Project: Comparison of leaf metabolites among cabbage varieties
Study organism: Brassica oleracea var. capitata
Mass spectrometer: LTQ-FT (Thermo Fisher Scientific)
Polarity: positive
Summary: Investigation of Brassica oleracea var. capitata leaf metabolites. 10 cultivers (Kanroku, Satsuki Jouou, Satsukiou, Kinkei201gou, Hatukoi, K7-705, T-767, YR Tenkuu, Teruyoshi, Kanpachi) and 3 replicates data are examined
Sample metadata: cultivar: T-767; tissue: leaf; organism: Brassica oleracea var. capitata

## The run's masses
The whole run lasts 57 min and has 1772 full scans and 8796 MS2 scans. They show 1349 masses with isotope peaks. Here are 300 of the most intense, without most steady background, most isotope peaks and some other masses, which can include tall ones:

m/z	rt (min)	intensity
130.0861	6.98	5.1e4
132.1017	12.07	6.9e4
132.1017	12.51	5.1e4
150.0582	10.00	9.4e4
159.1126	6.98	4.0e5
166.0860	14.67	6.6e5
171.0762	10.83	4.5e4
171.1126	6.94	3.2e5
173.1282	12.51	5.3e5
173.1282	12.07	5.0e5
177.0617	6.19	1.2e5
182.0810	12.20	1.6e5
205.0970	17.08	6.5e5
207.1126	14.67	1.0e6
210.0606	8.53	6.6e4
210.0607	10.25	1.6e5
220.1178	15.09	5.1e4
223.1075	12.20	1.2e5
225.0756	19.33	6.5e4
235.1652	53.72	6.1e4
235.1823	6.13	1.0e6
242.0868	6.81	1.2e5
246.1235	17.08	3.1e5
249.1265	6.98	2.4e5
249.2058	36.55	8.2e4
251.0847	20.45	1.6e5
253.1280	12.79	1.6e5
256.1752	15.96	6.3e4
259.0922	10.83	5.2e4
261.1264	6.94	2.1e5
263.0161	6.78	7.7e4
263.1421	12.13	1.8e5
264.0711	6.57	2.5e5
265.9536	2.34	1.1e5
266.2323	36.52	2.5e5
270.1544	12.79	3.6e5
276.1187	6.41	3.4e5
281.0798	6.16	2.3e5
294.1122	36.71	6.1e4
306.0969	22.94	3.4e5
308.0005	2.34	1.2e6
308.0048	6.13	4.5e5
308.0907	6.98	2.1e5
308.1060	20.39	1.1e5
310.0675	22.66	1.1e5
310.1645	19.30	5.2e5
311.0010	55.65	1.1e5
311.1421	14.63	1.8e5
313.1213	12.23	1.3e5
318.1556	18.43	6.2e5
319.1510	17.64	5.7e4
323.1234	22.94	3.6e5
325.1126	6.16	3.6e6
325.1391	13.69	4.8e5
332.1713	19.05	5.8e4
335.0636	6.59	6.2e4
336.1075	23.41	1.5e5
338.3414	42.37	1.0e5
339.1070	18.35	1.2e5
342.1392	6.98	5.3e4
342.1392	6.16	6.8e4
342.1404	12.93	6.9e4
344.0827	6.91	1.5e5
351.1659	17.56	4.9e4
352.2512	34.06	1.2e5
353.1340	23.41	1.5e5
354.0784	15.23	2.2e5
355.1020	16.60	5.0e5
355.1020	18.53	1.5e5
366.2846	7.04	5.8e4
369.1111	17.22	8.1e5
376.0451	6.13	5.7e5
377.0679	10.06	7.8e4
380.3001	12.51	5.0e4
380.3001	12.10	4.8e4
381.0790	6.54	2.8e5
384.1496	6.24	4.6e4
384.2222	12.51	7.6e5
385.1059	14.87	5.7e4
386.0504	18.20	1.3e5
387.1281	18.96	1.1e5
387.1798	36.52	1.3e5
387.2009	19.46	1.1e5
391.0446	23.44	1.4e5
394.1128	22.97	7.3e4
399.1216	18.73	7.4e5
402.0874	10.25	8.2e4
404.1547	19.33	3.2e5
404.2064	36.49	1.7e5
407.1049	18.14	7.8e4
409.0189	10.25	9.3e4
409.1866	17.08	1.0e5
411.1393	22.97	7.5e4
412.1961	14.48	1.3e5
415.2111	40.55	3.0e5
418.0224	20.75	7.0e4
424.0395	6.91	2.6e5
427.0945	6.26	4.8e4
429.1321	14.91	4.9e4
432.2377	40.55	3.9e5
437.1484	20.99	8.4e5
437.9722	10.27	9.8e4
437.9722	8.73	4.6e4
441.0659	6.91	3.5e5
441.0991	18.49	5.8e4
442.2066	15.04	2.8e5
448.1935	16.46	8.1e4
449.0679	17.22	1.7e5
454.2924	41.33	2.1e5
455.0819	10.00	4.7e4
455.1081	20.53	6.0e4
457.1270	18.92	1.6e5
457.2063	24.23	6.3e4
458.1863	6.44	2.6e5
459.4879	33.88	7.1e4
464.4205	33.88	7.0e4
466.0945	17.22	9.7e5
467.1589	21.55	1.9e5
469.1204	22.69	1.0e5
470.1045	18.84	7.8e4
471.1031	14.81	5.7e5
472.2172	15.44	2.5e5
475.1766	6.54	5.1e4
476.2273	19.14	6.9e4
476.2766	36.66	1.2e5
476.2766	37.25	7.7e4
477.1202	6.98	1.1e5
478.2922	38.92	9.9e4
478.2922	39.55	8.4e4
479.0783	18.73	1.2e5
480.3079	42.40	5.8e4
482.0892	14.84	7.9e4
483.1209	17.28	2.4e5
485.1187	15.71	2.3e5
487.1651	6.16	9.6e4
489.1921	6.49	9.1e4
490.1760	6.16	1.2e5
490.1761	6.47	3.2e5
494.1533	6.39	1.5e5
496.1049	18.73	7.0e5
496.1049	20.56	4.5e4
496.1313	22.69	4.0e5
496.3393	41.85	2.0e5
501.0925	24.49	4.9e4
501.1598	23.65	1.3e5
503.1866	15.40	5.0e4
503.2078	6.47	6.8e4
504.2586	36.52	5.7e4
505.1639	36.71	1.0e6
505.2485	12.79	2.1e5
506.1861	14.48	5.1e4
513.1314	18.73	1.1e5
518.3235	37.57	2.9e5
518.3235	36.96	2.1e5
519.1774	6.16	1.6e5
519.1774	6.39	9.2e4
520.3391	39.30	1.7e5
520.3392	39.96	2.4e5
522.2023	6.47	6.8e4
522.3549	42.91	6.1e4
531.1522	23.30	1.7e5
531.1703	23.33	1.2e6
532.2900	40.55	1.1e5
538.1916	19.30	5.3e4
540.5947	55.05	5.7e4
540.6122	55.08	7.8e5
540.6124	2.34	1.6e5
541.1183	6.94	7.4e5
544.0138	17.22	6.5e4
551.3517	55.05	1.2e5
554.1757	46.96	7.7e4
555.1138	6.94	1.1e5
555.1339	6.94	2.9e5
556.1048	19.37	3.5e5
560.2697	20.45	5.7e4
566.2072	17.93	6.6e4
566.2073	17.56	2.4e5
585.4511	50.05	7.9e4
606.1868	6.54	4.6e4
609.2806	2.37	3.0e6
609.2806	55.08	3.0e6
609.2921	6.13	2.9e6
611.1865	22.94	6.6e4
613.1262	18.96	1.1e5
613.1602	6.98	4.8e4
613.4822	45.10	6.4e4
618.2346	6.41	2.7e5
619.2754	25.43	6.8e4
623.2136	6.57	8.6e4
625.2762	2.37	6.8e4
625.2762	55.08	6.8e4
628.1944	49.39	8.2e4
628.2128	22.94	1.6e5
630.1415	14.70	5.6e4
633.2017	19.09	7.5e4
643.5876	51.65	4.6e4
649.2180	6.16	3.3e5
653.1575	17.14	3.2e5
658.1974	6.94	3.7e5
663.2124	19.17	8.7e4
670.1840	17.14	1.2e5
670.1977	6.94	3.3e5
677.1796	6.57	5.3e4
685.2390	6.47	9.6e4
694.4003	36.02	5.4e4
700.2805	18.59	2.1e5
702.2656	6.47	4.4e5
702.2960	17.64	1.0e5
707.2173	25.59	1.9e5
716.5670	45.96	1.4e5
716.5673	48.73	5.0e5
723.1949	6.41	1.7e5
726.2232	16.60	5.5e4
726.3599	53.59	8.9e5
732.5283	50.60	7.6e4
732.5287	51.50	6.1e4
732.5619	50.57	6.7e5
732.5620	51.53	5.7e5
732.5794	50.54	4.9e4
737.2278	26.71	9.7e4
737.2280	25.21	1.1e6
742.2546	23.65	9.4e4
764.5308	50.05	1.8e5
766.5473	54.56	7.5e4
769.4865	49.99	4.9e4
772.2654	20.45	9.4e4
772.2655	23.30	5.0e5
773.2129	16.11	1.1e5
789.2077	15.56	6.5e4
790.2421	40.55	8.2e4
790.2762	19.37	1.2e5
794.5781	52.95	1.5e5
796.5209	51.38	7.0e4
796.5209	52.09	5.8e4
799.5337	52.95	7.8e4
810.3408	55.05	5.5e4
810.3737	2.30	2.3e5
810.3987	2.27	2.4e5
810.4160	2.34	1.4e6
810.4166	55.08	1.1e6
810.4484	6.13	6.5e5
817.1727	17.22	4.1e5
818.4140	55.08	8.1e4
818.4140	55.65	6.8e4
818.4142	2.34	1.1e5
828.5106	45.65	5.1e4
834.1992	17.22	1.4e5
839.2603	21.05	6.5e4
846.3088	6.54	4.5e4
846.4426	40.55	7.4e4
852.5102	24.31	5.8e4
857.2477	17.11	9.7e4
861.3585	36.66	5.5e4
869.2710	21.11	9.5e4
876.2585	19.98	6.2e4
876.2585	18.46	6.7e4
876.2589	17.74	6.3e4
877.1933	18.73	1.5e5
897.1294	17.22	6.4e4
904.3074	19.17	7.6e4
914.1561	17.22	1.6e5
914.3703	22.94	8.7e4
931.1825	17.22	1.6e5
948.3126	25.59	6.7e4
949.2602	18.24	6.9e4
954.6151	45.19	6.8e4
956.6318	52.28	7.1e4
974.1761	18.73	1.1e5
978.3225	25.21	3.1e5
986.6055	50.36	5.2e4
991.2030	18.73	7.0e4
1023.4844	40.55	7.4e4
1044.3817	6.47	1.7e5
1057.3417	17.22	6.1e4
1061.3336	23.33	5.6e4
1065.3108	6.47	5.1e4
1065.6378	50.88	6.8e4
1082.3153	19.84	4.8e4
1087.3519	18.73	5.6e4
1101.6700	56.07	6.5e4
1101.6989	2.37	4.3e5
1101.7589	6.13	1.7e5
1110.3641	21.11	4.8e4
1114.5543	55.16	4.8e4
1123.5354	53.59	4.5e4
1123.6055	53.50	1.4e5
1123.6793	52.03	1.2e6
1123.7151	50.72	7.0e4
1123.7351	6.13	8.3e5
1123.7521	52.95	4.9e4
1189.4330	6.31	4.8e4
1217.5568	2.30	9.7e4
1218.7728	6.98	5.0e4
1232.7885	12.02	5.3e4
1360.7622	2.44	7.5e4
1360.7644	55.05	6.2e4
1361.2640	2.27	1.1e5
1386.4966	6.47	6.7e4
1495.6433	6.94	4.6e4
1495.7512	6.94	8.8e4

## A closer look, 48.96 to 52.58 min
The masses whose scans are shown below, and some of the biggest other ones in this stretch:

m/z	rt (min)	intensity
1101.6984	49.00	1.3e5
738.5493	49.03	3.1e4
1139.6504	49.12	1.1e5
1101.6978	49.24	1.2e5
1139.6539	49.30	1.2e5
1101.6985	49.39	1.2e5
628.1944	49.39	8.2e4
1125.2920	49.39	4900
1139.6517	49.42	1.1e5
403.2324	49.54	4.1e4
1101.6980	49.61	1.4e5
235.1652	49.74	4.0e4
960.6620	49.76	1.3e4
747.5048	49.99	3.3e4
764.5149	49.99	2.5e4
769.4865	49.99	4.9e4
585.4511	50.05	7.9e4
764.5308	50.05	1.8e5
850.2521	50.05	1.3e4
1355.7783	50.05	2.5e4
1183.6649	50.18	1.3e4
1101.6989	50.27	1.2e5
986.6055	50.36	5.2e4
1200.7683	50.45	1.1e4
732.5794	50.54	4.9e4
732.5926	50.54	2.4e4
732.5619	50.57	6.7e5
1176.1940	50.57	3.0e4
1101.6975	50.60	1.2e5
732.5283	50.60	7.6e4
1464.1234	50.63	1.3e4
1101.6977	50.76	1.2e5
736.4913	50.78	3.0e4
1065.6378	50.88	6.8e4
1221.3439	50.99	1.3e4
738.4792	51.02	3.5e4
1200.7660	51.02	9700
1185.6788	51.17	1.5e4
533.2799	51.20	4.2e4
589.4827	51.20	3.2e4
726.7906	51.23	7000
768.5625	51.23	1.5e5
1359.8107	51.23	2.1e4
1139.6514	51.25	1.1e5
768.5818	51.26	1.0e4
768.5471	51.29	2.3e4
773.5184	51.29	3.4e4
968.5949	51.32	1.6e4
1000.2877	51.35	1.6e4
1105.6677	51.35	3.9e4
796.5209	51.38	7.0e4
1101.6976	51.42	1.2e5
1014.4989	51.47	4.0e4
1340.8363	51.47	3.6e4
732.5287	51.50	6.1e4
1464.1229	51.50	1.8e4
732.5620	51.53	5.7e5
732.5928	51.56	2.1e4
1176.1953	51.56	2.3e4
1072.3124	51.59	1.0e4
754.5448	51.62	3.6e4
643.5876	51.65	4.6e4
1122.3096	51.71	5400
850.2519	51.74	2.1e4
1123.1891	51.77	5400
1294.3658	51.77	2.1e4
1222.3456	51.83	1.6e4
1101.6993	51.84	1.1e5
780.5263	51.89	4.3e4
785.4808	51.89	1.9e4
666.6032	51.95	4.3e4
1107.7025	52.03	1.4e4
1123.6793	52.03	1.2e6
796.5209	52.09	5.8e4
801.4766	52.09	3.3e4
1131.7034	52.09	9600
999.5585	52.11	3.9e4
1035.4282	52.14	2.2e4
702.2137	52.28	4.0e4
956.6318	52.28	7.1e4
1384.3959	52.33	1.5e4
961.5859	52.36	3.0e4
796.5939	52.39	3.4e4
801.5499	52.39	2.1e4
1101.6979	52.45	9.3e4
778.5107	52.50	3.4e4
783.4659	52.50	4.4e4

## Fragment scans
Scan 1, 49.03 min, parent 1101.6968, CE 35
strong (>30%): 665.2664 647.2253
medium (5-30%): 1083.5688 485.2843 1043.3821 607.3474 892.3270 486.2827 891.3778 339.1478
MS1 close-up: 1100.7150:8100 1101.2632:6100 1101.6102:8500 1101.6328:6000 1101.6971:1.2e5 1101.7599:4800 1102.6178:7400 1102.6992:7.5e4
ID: Tentatively Aureobasidin A, CCC(C)C1NC(=O)C2CCCN2C(=O)C(Cc2ccccc2)N(C)C(=O)C(Cc2ccccc2)NC(=O)C(C(C)C)N(C)C(=O)C(C(C)CC)OC(=O)C(C(C)(C)O)N(C)C(=O)C(CC(C)C)NC(=O)C(C(C)C)N(C)C1=O or a related isomer (C60H92N8O11, [M+H]+). A better scan would help confirm this. (p = 0.58)

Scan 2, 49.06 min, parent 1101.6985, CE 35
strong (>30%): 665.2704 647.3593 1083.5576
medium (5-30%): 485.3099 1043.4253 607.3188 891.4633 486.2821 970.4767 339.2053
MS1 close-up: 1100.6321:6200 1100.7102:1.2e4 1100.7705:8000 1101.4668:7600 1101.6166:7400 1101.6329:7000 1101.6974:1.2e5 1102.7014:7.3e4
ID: Tentatively Aureobasidin A, CCC(C)C1NC(=O)C2CCCN2C(=O)C(Cc2ccccc2)N(C)C(=O)C(Cc2ccccc2)NC(=O)C(C(C)C)N(C)C(=O)C(C(C)CC)OC(=O)C(C(C)(C)O)N(C)C(=O)C(CC(C)C)NC(=O)C(C(C)C)N(C)C1=O or a related isomer (C60H92N8O11, [M+H]+). (p = 0.56).
Assigned peaks: m/z 891.4633 C45H63N8O11+

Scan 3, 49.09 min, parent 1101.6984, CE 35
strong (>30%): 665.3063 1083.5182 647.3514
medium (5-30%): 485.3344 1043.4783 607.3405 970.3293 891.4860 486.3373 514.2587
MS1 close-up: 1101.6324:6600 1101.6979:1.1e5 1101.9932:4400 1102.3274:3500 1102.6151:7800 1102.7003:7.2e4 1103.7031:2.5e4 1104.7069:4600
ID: Tentatively Aureobasidin A, CCC(C)C1NC(=O)C2CCCN2C(=O)C(Cc2ccccc2)N(C)C(=O)C(Cc2ccccc2)NC(=O)C(C(C)C)N(C)C(=O)C(C(C)CC)OC(=O)C(C(C)(C)O)N(C)C(=O)C(CC(C)C)NC(=O)C(C(C)C)N(C)C1=O or a related isomer (C60H92N8O11, [M+H]+). A better scan would help confirm this. (p = 0.58).
Assigned peaks: m/z 891.4860 C47H67N6O11+

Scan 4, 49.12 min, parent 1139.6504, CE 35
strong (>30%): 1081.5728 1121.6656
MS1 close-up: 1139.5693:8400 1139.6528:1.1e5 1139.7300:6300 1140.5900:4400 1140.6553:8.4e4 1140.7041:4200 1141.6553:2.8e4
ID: Tentatively Aureobasidin A, CCC(C)C1NC(=O)C2CCCN2C(=O)C(Cc2ccccc2)N(C)C(=O)C(Cc2ccccc2)NC(=O)C(C(C)C)N(C)C(=O)C(C(C)CC)OC(=O)C(C(C)(C)O)N(C)C(=O)C(CC(C)C)NC(=O)C(C(C)C)N(C)C1=O or a related isomer (C60H92N8O11, [M+K]+). This ion alone may not settle the call. (p = 0.51).
Assigned peaks: m/z 1081.5728 C56H82KN8O11+ (loss of C4H10)

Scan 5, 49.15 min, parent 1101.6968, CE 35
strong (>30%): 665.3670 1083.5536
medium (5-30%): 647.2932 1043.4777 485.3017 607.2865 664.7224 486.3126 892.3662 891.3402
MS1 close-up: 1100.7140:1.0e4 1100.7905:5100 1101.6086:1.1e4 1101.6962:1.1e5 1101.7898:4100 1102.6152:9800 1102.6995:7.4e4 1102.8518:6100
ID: Tentative composition C60H93N8O11+. (p = 0.66).
Structure candidates for C60H92N8O11 [M+H]+, most likely first: Aureobasidin A, CCC(C)C1NC(=O)C2CCCN2C(=O)C(Cc2ccccc2)N(C)C(=O)C(Cc2ccccc2)NC(=O)C(C(C)C)N(C)C(=O)C(C(C)CC)OC(=O)C(C(C)(C)O)N(C)C(=O)C(CC(C)C)NC(=O)C(C(C)C)N(C)C1=O 32%; CCC(C)C1OC(=O)C(C(C)(C)O)N(C)C(=O)C(CC(C)C)NC(=O)C(C(C)C)N(C)C(=O)C(CC(C)C)NC(=O)C2CCCN2C(=O)C(Cc2ccccc2)N(C)C(=O)C(Cc2ccccc2)NC(=O)C(C(C)C)N(C)C1=O 4%; none of these 64%

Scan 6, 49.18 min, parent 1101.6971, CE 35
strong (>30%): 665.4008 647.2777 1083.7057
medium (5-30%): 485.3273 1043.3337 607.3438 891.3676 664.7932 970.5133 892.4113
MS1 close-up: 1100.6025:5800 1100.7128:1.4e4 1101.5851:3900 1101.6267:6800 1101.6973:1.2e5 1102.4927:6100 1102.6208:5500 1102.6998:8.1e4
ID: Tentatively Aureobasidin A, CCC(C)C1NC(=O)C2CCCN2C(=O)C(Cc2ccccc2)N(C)C(=O)C(Cc2ccccc2)NC(=O)C(C(C)C)N(C)C(=O)C(C(C)CC)OC(=O)C(C(C)(C)O)N(C)C(=O)C(CC(C)C)NC(=O)C(C(C)C)N(C)C1=O or a related isomer (C60H92N8O11, [M+H]+). (p = 0.56)

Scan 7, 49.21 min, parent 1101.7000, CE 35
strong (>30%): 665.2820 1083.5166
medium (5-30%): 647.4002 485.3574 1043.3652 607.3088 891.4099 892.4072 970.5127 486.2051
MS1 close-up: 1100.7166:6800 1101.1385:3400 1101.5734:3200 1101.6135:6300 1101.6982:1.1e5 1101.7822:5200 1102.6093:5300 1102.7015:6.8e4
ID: Tentatively Aureobasidin A, CCC(C)C1NC(=O)C2CCCN2C(=O)C(Cc2ccccc2)N(C)C(=O)C(Cc2ccccc2)NC(=O)C(C(C)C)N(C)C(=O)C(C(C)CC)OC(=O)C(C(C)(C)O)N(C)C(=O)C(CC(C)C)NC(=O)C(C(C)C)N(C)C1=O or a related isomer (C60H92N8O11, [M+H]+). A better scan would help confirm this. (p = 0.52).
Assigned peaks: m/z 665.2820 C34H41N4O10+

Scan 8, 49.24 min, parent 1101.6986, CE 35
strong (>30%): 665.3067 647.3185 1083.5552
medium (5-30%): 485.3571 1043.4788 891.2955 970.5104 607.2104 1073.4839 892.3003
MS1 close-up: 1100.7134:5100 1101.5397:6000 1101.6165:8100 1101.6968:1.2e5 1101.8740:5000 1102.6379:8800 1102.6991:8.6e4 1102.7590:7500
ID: Tentatively Aureobasidin A, CCC(C)C1NC(=O)C2CCCN2C(=O)C(Cc2ccccc2)N(C)C(=O)C(Cc2ccccc2)NC(=O)C(C(C)C)N(C)C(=O)C(C(C)CC)OC(=O)C(C(C)(C)O)N(C)C(=O)C(CC(C)C)NC(=O)C(C(C)C)N(C)C1=O or a related isomer (C60H92N8O11, [M+H]+). A better scan would help confirm this. (p = 0.52)

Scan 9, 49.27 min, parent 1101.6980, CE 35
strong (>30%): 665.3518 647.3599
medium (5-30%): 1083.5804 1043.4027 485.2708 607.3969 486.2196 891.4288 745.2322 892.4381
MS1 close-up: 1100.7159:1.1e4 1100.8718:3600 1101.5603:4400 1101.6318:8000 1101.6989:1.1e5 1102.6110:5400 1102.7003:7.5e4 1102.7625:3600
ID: Tentatively Aureobasidin A, CCC(C)C1NC(=O)C2CCCN2C(=O)C(Cc2ccccc2)N(C)C(=O)C(Cc2ccccc2)NC(=O)C(C(C)C)N(C)C(=O)C(C(C)CC)OC(=O)C(C(C)(C)O)N(C)C(=O)C(CC(C)C)NC(=O)C(C(C)C)N(C)C1=O or a related isomer (C60H92N8O11, [M+H]+). (p = 0.56)

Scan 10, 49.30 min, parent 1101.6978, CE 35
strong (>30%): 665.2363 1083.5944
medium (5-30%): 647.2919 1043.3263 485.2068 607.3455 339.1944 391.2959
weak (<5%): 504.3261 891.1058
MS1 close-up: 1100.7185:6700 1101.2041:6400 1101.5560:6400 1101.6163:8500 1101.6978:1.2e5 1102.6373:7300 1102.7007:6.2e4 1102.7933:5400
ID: Tentatively Aureobasidin A, CCC(C)C1NC(=O)C2CCCN2C(=O)C(Cc2ccccc2)N(C)C(=O)C(Cc2ccccc2)NC(=O)C(C(C)C)N(C)C(=O)C(C(C)CC)OC(=O)C(C(C)(C)O)N(C)C(=O)C(CC(C)C)NC(=O)C(C(C)C)N(C)C1=O or a related isomer (C60H92N8O11, [M+H]+). A better scan would help confirm this. (p = 0.52).
Assigned peaks: m/z 665.2363 C30H33N8O10+

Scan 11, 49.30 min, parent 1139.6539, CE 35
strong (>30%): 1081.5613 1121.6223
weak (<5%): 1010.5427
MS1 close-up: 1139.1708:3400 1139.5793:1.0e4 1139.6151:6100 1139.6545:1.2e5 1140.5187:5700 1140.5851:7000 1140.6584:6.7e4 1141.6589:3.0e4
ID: Tentative composition C60H92KN8O11+. This ion alone may not settle the call. Much of the strong signal is not assigned to this ion.

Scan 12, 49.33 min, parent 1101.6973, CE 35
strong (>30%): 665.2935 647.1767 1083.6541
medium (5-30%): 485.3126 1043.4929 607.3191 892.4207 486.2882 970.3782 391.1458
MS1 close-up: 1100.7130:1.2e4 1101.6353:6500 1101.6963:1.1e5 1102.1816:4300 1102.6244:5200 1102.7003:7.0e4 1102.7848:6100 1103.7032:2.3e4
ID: Tentatively Aureobasidin A, CCC(C)C1NC(=O)C2CCCN2C(=O)C(Cc2ccccc2)N(C)C(=O)C(Cc2ccccc2)NC(=O)C(C(C)C)N(C)C(=O)C(C(C)CC)OC(=O)C(C(C)(C)O)N(C)C(=O)C(CC(C)C)NC(=O)C(C(C)C)N(C)C1=O or a related isomer (C60H92N8O11, [M+H]+). A better scan would help confirm this. (p = 0.52)

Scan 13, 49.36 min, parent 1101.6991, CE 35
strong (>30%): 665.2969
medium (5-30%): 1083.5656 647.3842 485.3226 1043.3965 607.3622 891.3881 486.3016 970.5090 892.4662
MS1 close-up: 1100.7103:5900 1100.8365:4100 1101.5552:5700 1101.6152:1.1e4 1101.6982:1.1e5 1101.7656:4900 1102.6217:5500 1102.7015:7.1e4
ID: Tentatively Aureobasidin A, CCC(C)C1NC(=O)C2CCCN2C(=O)C(Cc2ccccc2)N(C)C(=O)C(Cc2ccccc2)NC(=O)C(C(C)C)N(C)C(=O)C(C(C)CC)OC(=O)C(C(C)(C)O)N(C)C(=O)C(CC(C)C)NC(=O)C(C(C)C)N(C)C1=O or a related isomer (C60H92N8O11, [M+H]+). (p = 0.56)

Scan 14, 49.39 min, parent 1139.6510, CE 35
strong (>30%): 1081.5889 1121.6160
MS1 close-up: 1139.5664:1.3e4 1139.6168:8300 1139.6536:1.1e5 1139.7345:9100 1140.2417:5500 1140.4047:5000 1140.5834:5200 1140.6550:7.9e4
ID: [M+K]+ of C60H92N8O11; probably Aureobasidin A, CCC(C)C1NC(=O)C2CCCN2C(=O)C(Cc2ccccc2)N(C)C(=O)C(Cc2ccccc2)NC(=O)C(C(C)C)N(C)C(=O)C(C(C)CC)OC(=O)C(C(C)(C)O)N(C)C(=O)C(CC(C)C)NC(=O)C(C(C)C)N(C)C1=O or a near isomer. This ion alone may not settle the call. (p = 0.75)

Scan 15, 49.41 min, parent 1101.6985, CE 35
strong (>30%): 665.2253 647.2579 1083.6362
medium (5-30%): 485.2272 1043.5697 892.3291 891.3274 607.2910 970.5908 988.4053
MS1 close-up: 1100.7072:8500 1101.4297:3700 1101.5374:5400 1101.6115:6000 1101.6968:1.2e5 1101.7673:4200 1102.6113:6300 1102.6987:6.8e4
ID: Tentatively Aureobasidin A, CCC(C)C1NC(=O)C2CCCN2C(=O)C(Cc2ccccc2)N(C)C(=O)C(Cc2ccccc2)NC(=O)C(C(C)C)N(C)C(=O)C(C(C)CC)OC(=O)C(C(C)(C)O)N(C)C(=O)C(CC(C)C)NC(=O)C(C(C)C)N(C)C1=O or a related isomer (C60H92N8O11, [M+H]+). A better scan would help confirm this. (p = 0.52).
Assigned peaks: m/z 970.5908 C55H80N5O10+ (loss of C5H13N3O)

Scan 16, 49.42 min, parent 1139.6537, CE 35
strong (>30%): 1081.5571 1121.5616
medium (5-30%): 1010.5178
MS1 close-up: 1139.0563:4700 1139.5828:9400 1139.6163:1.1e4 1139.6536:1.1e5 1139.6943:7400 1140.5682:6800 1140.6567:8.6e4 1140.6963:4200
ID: Tentative composition C60H92KN8O11+. This ion alone may not settle the call. Much of the strong signal is not assigned to this ion.

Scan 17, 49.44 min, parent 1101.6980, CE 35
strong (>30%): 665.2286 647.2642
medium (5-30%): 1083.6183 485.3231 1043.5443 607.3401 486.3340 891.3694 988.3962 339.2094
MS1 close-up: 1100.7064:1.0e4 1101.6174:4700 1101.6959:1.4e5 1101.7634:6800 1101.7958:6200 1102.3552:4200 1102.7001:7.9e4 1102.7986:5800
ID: Tentatively Aureobasidin A, CCC(C)C1NC(=O)C2CCCN2C(=O)C(Cc2ccccc2)N(C)C(=O)C(Cc2ccccc2)NC(=O)C(C(C)C)N(C)C(=O)C(C(C)CC)OC(=O)C(C(C)(C)O)N(C)C(=O)C(CC(C)C)NC(=O)C(C(C)C)N(C)C1=O or a related isomer (C60H92N8O11, [M+H]+). A better scan would help confirm this. (p = 0.52).
Assigned peaks: m/z 665.2286 C30H33N8O10+

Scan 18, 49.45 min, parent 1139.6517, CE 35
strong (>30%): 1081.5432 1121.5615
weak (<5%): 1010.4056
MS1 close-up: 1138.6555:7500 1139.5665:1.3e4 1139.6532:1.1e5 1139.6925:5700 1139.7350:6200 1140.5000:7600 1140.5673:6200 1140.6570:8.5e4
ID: Tentative composition C60H92KN8O11+. This ion alone may not settle the call. Much of the strong signal is not assigned to this ion.

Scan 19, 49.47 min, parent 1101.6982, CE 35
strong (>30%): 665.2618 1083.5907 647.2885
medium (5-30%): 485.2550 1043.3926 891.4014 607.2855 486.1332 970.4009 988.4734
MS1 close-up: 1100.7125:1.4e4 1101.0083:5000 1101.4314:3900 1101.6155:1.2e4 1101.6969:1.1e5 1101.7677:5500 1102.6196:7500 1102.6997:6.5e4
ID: Tentatively Aureobasidin A, CCC(C)C1NC(=O)C2CCCN2C(=O)C(Cc2ccccc2)N(C)C(=O)C(Cc2ccccc2)NC(=O)C(C(C)C)N(C)C(=O)C(C(C)CC)OC(=O)C(C(C)(C)O)N(C)C(=O)C(CC(C)C)NC(=O)C(C(C)C)N(C)C1=O or a related isomer (C60H92N8O11, [M+H]+). A better scan would help confirm this. (p = 0.52)

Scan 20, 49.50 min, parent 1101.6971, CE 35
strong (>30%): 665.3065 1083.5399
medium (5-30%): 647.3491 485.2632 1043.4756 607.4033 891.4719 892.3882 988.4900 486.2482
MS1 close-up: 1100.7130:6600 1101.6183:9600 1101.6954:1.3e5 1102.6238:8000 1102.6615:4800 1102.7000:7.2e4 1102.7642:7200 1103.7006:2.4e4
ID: Tentatively Aureobasidin A, CCC(C)C1NC(=O)C2CCCN2C(=O)C(Cc2ccccc2)N(C)C(=O)C(Cc2ccccc2)NC(=O)C(C(C)C)N(C)C(=O)C(C(C)CC)OC(=O)C(C(C)(C)O)N(C)C(=O)C(CC(C)C)NC(=O)C(C(C)C)N(C)C1=O or a related isomer (C60H92N8O11, [M+H]+). A better scan would help confirm this. (p = 0.52)

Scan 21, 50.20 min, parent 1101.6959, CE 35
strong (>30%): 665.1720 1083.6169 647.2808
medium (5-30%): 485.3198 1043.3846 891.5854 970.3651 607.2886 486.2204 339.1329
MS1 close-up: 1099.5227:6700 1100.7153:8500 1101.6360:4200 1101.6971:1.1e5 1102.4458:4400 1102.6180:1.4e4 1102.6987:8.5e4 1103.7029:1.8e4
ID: Tentative composition C60H93N8O11+. Much of the strong signal is not assigned to this ion.

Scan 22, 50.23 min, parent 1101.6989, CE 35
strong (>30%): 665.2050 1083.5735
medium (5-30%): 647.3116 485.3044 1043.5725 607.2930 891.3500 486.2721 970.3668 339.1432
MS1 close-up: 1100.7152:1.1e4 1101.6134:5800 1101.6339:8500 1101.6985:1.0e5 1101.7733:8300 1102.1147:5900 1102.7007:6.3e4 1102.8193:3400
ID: Tentatively Aureobasidin A, CCC(C)C1NC(=O)C2CCCN2C(=O)C(Cc2ccccc2)N(C)C(=O)C(Cc2ccccc2)NC(=O)C(C(C)C)N(C)C(=O)C(C(C)CC)OC(=O)C(C(C)(C)O)N(C)C(=O)C(CC(C)C)NC(=O)C(C(C)C)N(C)C1=O or a related isomer (C60H92N8O11, [M+H]+). (p = 0.56)

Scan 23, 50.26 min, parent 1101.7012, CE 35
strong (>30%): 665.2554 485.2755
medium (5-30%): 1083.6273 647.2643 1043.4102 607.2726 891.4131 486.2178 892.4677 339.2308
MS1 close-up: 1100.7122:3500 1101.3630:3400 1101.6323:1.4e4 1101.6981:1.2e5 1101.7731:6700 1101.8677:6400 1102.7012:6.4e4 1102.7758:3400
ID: Tentatively Aureobasidin A, CCC(C)C1NC(=O)C2CCCN2C(=O)C(Cc2ccccc2)N(C)C(=O)C(Cc2ccccc2)NC(=O)C(C(C)C)N(C)C(=O)C(C(C)CC)OC(=O)C(C(C)(C)O)N(C)C(=O)C(CC(C)C)NC(=O)C(C(C)C)N(C)C1=O or a related isomer (C60H92N8O11, [M+H]+). (p = 0.56).
Assigned peaks: m/z 665.2554 C32H37N6O10+

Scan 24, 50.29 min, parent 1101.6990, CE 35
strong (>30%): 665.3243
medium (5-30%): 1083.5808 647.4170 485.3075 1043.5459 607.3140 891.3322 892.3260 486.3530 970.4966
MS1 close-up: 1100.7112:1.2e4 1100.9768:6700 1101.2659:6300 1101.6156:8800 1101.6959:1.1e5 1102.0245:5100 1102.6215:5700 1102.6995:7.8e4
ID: Tentatively Aureobasidin A, CCC(C)C1NC(=O)C2CCCN2C(=O)C(Cc2ccccc2)N(C)C(=O)C(Cc2ccccc2)NC(=O)C(C(C)C)N(C)C(=O)C(C(C)CC)OC(=O)C(C(C)(C)O)N(C)C(=O)C(CC(C)C)NC(=O)C(C(C)C)N(C)C1=O or a related isomer (C60H92N8O11, [M+H]+). (p = 0.56)

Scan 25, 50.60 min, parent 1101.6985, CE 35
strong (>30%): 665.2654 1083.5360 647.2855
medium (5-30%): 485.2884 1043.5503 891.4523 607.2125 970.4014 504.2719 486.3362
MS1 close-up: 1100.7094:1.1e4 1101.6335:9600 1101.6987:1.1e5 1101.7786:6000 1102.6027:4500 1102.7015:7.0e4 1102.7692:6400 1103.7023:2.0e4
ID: Tentatively Aureobasidin A, CCC(C)C1NC(=O)C2CCCN2C(=O)C(Cc2ccccc2)N(C)C(=O)C(Cc2ccccc2)NC(=O)C(C(C)C)N(C)C(=O)C(C(C)CC)OC(=O)C(C(C)(C)O)N(C)C(=O)C(CC(C)C)NC(=O)C(C(C)C)N(C)C1=O or a related isomer (C60H92N8O11, [M+H]+). (p = 0.56).
Assigned peaks: m/z 891.4523 C45H63N8O11+

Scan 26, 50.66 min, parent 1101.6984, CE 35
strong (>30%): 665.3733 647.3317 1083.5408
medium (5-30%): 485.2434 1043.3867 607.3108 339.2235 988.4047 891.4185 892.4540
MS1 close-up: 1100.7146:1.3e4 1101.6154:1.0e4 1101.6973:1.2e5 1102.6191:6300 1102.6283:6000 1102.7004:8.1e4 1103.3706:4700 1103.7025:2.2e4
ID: Tentatively Aureobasidin A, CCC(C)C1NC(=O)C2CCCN2C(=O)C(Cc2ccccc2)N(C)C(=O)C(Cc2ccccc2)NC(=O)C(C(C)C)N(C)C(=O)C(C(C)CC)OC(=O)C(C(C)(C)O)N(C)C(=O)C(CC(C)C)NC(=O)C(C(C)C)N(C)C1=O or a related isomer (C60H92N8O11, [M+H]+). (p = 0.56)

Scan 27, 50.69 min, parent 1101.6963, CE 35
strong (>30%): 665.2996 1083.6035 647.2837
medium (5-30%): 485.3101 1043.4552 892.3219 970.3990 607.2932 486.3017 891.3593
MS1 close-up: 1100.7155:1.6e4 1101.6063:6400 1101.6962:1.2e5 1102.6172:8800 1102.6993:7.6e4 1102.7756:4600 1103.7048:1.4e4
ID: Tentatively Aureobasidin A, CCC(C)C1NC(=O)C2CCCN2C(=O)C(Cc2ccccc2)N(C)C(=O)C(Cc2ccccc2)NC(=O)C(C(C)C)N(C)C(=O)C(C(C)CC)OC(=O)C(C(C)(C)O)N(C)C(=O)C(CC(C)C)NC(=O)C(C(C)C)N(C)C1=O or a related isomer (C60H92N8O11, [M+H]+). (p = 0.56)

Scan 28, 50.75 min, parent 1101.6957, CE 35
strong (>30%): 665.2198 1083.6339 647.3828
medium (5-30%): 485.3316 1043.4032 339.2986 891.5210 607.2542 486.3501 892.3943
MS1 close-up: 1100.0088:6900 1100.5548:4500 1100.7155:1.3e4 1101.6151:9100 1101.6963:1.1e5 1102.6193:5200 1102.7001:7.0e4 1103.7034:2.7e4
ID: Tentatively Aureobasidin A, CCC(C)C1NC(=O)C2CCCN2C(=O)C(Cc2ccccc2)N(C)C(=O)C(Cc2ccccc2)NC(=O)C(C(C)C)N(C)C(=O)C(C(C)CC)OC(=O)C(C(C)(C)O)N(C)C(=O)C(CC(C)C)NC(=O)C(C(C)C)N(C)C1=O or a related isomer (C60H92N8O11, [M+H]+). (p = 0.56).
Assigned peaks: m/z 665.2198 C31H33N6O11+; m/z 891.5210 C48H71N6O10+

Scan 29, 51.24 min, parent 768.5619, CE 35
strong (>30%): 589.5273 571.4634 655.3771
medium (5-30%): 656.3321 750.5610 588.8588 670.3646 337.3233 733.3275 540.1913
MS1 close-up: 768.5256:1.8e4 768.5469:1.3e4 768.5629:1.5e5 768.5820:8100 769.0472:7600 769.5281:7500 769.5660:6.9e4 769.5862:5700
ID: A weak lead: HexCer 37:4;O4, C43H77NO10, [M+H]+. A better scan would help confirm this. (p = 0.59)

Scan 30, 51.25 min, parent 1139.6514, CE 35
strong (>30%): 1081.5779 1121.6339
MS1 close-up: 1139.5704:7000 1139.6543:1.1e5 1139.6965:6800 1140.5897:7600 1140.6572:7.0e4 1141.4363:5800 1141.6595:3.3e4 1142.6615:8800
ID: Tentatively Aureobasidin A, CCC(C)C1NC(=O)C2CCCN2C(=O)C(Cc2ccccc2)N(C)C(=O)C(Cc2ccccc2)NC(=O)C(C(C)C)N(C)C(=O)C(C(C)CC)OC(=O)C(C(C)(C)O)N(C)C(=O)C(CC(C)C)NC(=O)C(C(C)C)N(C)C1=O or a related isomer (C60H92N8O11, [M+K]+). This ion alone may not settle the call. (p = 0.52).
Assigned peaks: m/z 1081.5779 C56H82KN8O11+ (loss of C4H10); m/z 1121.6339 C60H90KN8O10+ (loss of H2O)

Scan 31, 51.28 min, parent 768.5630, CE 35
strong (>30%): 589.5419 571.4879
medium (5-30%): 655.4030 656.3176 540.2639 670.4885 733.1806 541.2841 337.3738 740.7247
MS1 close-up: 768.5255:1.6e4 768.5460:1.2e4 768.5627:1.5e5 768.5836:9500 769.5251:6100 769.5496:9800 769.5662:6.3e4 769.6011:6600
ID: Tentative composition C43H78NO10+. A better scan would help confirm this. (p = 0.69).
Assigned peaks: m/z 589.5419 C35H73O6+ (loss of C8H5NO4); m/z 670.4885 C37H68NO9+ (loss of C6H10O)

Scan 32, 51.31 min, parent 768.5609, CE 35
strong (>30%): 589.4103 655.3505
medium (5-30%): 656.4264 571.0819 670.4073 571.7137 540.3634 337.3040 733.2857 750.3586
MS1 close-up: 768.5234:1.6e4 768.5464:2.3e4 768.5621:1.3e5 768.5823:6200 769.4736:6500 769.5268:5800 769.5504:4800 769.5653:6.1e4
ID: Tentative composition C43H78NO10+. A better scan would help confirm this. Much of the strong signal is not assigned to this ion.

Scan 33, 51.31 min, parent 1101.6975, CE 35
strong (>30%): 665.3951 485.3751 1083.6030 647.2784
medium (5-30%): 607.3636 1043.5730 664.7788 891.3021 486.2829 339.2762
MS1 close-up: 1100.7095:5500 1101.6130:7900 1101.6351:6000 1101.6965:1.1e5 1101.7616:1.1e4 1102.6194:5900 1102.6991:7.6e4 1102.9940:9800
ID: Tentatively Aureobasidin A, CCC(C)C1NC(=O)C2CCCN2C(=O)C(Cc2ccccc2)N(C)C(=O)C(Cc2ccccc2)NC(=O)C(C(C)C)N(C)C(=O)C(C(C)CC)OC(=O)C(C(C)(C)O)N(C)C(=O)C(CC(C)C)NC(=O)C(C(C)C)N(C)C1=O or a related isomer (C60H92N8O11, [M+H]+). (p = 0.56)

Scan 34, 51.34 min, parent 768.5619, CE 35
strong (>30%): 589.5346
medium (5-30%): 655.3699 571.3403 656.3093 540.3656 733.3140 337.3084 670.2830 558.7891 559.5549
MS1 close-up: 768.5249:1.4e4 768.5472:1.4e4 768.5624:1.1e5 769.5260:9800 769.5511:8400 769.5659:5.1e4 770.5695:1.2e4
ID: A weak lead: HexCer 37:4;O4, C43H77NO10, [M+H]+. A better scan would help confirm this. (p = 0.59).
Assigned peaks: m/z 337.3084 C22H41O2+

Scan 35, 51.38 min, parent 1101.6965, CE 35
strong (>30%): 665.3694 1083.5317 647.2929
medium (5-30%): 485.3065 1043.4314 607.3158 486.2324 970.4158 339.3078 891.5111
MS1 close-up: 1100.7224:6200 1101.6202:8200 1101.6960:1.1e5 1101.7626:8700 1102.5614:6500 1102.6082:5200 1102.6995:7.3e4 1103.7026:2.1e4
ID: Tentatively Aureobasidin A, CCC(C)C1NC(=O)C2CCCN2C(=O)C(Cc2ccccc2)N(C)C(=O)C(Cc2ccccc2)NC(=O)C(C(C)C)N(C)C(=O)C(C(C)CC)OC(=O)C(C(C)(C)O)N(C)C(=O)C(CC(C)C)NC(=O)C(C(C)C)N(C)C1=O or a related isomer (C60H92N8O11, [M+H]+). (p = 0.56).
Assigned peaks: m/z 339.3078 C25H39+; m/z 891.5111 C49H71N4O11+

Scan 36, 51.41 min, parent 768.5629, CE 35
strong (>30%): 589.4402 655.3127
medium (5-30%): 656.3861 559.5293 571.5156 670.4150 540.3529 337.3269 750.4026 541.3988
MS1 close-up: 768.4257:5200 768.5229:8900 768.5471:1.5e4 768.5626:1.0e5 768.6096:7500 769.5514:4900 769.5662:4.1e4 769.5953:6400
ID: Tentative composition C43H78NO10+. A better scan would help confirm this. Much of the strong signal is not assigned to this ion.

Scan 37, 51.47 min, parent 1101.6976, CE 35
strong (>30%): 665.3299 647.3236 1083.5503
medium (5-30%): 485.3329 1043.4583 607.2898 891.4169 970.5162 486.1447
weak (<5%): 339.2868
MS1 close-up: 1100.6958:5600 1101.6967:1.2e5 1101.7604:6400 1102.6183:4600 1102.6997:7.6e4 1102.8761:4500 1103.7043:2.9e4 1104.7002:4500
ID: Tentatively Aureobasidin A, CCC(C)C1NC(=O)C2CCCN2C(=O)C(Cc2ccccc2)N(C)C(=O)C(Cc2ccccc2)NC(=O)C(C(C)C)N(C)C(=O)C(C(C)CC)OC(=O)C(C(C)(C)O)N(C)C(=O)C(CC(C)C)NC(=O)C(C(C)C)N(C)C1=O or a related isomer (C60H92N8O11, [M+H]+). A better scan would help confirm this. (p = 0.52)

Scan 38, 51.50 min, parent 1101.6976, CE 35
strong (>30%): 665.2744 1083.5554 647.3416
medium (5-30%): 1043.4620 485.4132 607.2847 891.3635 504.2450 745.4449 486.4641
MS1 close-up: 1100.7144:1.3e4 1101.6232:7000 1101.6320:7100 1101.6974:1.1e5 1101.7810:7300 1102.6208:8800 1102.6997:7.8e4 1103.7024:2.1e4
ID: Tentatively Aureobasidin A, CCC(C)C1NC(=O)C2CCCN2C(=O)C(Cc2ccccc2)N(C)C(=O)C(Cc2ccccc2)NC(=O)C(C(C)C)N(C)C(=O)C(C(C)CC)OC(=O)C(C(C)(C)O)N(C)C(=O)C(CC(C)C)NC(=O)C(C(C)C)N(C)C1=O or a related isomer (C60H92N8O11, [M+H]+). (p = 0.52) Likely class: Peptidomimetics. A better scan would help confirm this.

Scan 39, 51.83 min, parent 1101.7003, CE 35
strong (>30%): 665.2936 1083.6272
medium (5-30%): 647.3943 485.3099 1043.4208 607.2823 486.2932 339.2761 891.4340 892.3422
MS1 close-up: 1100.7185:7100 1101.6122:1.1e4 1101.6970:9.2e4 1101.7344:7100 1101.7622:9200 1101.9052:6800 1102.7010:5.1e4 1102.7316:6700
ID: Tentatively Aureobasidin A, CCC(C)C1NC(=O)C2CCCN2C(=O)C(Cc2ccccc2)N(C)C(=O)C(Cc2ccccc2)NC(=O)C(C(C)C)N(C)C(=O)C(C(C)CC)OC(=O)C(C(C)(C)O)N(C)C(=O)C(CC(C)C)NC(=O)C(C(C)C)N(C)C1=O or a related isomer (C60H92N8O11, [M+H]+). (p = 0.56)

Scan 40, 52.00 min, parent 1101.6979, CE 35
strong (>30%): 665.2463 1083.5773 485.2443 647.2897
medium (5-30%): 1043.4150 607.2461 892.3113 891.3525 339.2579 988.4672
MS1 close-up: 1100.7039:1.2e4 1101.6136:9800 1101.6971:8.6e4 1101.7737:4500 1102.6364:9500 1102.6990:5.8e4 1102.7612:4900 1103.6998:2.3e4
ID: Tentatively Aureobasidin A, CCC(C)C1NC(=O)C2CCCN2C(=O)C(Cc2ccccc2)N(C)C(=O)C(Cc2ccccc2)NC(=O)C(C(C)C)N(C)C(=O)C(C(C)CC)OC(=O)C(C(C)(C)O)N(C)C(=O)C(CC(C)C)NC(=O)C(C(C)C)N(C)C1=O or a related isomer (C60H92N8O11, [M+H]+). (p = 0.56).
Assigned peaks: m/z 339.2579 C14H35N4O5+; m/z 665.2463 C33H37N4O11+

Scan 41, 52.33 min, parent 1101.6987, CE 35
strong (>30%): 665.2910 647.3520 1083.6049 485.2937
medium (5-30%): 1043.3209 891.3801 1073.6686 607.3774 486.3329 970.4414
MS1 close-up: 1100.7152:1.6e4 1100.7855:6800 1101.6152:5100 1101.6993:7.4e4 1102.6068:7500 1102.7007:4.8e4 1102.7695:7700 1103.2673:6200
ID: Tentatively Aureobasidin A, CCC(C)C1NC(=O)C2CCCN2C(=O)C(Cc2ccccc2)N(C)C(=O)C(Cc2ccccc2)NC(=O)C(C(C)C)N(C)C(=O)C(C(C)CC)OC(=O)C(C(C)(C)O)N(C)C(=O)C(CC(C)C)NC(=O)C(C(C)C)N(C)C1=O or a related isomer (C60H92N8O11, [M+H]+). (p = 0.56).
Assigned peaks: m/z 1073.6686 C58H89N8O11+ (loss of C2H4)

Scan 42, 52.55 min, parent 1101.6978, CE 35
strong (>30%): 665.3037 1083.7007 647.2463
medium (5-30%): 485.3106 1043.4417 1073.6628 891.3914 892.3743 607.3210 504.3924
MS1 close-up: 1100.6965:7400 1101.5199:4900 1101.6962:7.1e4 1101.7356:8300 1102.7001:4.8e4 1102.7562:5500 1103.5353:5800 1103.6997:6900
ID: Tentatively Aureobasidin A, CCC(C)C1NC(=O)C2CCCN2C(=O)C(Cc2ccccc2)N(C)C(=O)C(Cc2ccccc2)NC(=O)C(C(C)C)N(C)C(=O)C(C(C)CC)OC(=O)C(C(C)(C)O)N(C)C(=O)C(CC(C)C)NC(=O)C(C(C)C)N(C)C1=O or a related isomer (C60H92N8O11, [M+H]+). (p = 0.62).
Assigned peaks: m/z 1073.6628 C58H89N8O11+ (loss of C2H4)

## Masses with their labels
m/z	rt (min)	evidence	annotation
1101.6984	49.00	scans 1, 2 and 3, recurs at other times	tentatively Aureobasidin A or an isomer, C60H92N8O11 [M+H]+ (perhaps background, or a peak's tail)
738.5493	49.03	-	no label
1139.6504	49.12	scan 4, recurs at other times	tentatively Aureobasidin A or an isomer, C60H92N8O11 [M+K]+ (perhaps background, or a peak's tail)
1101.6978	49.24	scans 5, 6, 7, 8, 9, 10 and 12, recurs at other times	tentatively Aureobasidin A or an isomer, C60H92N8O11 [M+H]+ (perhaps background, or a peak's tail)
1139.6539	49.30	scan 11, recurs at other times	tentatively C60H92KN8O11+ (the spectrum may be mixed) (perhaps background, or a peak's tail)
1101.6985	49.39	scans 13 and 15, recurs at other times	tentatively Aureobasidin A or an isomer, C60H92N8O11 [M+H]+ (perhaps background, or a peak's tail)
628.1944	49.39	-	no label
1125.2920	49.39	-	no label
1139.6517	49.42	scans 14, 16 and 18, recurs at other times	likely Aureobasidin A or an isomer, C60H92N8O11 [M+K]+ (perhaps background, or a peak's tail)
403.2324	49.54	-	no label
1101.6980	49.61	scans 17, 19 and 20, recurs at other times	tentatively Aureobasidin A or an isomer, C60H92N8O11 [M+H]+ (perhaps background, or a peak's tail)
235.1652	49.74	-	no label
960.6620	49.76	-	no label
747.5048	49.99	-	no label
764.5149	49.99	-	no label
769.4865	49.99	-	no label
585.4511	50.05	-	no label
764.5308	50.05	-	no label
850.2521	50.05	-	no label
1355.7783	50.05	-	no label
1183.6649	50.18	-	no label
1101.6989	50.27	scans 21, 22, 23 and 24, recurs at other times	tentatively Aureobasidin A or an isomer, C60H92N8O11 [M+H]+ (perhaps background, or a peak's tail)
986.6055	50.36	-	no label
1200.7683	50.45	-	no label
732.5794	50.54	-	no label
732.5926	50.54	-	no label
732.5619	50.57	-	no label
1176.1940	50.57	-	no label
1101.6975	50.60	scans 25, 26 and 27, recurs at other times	tentatively Aureobasidin A or an isomer, C60H92N8O11 [M+H]+ (perhaps background, or a peak's tail)
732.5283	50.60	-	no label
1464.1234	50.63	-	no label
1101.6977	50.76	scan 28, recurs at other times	tentatively Aureobasidin A or an isomer, C60H92N8O11 [M+H]+ (perhaps background, or a peak's tail)
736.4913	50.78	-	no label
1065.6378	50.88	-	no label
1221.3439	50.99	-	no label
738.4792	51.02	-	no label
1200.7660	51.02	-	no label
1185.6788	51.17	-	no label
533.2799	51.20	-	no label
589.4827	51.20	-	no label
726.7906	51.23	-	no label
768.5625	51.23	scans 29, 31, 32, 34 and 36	tentatively HexCer 37:4;O4, C43H77NO10 [M+H]+
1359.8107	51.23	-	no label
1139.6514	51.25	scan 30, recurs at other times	tentatively Aureobasidin A or an isomer, C60H92N8O11 [M+K]+ (perhaps background, or a peak's tail)
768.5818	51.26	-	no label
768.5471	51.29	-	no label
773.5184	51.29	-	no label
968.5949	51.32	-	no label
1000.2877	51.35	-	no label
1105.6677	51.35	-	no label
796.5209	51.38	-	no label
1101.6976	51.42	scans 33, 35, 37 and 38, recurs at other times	tentatively Aureobasidin A or an isomer, C60H92N8O11 [M+H]+ (perhaps background, or a peak's tail)
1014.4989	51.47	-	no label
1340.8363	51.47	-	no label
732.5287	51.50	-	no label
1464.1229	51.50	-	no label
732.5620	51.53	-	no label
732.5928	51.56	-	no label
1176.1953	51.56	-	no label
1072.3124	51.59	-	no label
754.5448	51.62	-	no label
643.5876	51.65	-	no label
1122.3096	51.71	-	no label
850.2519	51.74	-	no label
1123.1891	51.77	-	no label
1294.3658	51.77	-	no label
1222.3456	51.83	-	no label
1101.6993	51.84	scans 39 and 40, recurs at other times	tentatively Aureobasidin A or an isomer, C60H92N8O11 [M+H]+ (perhaps background, or a peak's tail)
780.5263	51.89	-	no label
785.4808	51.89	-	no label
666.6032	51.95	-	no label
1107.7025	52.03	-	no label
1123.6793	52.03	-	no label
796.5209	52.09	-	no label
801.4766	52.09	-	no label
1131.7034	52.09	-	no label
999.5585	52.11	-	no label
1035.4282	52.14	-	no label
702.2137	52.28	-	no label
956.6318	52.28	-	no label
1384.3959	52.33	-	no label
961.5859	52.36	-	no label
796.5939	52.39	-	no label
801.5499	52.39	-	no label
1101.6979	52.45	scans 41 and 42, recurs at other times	tentatively Aureobasidin A or an isomer, C60H92N8O11 [M+H]+ (perhaps background, or a peak's tail)
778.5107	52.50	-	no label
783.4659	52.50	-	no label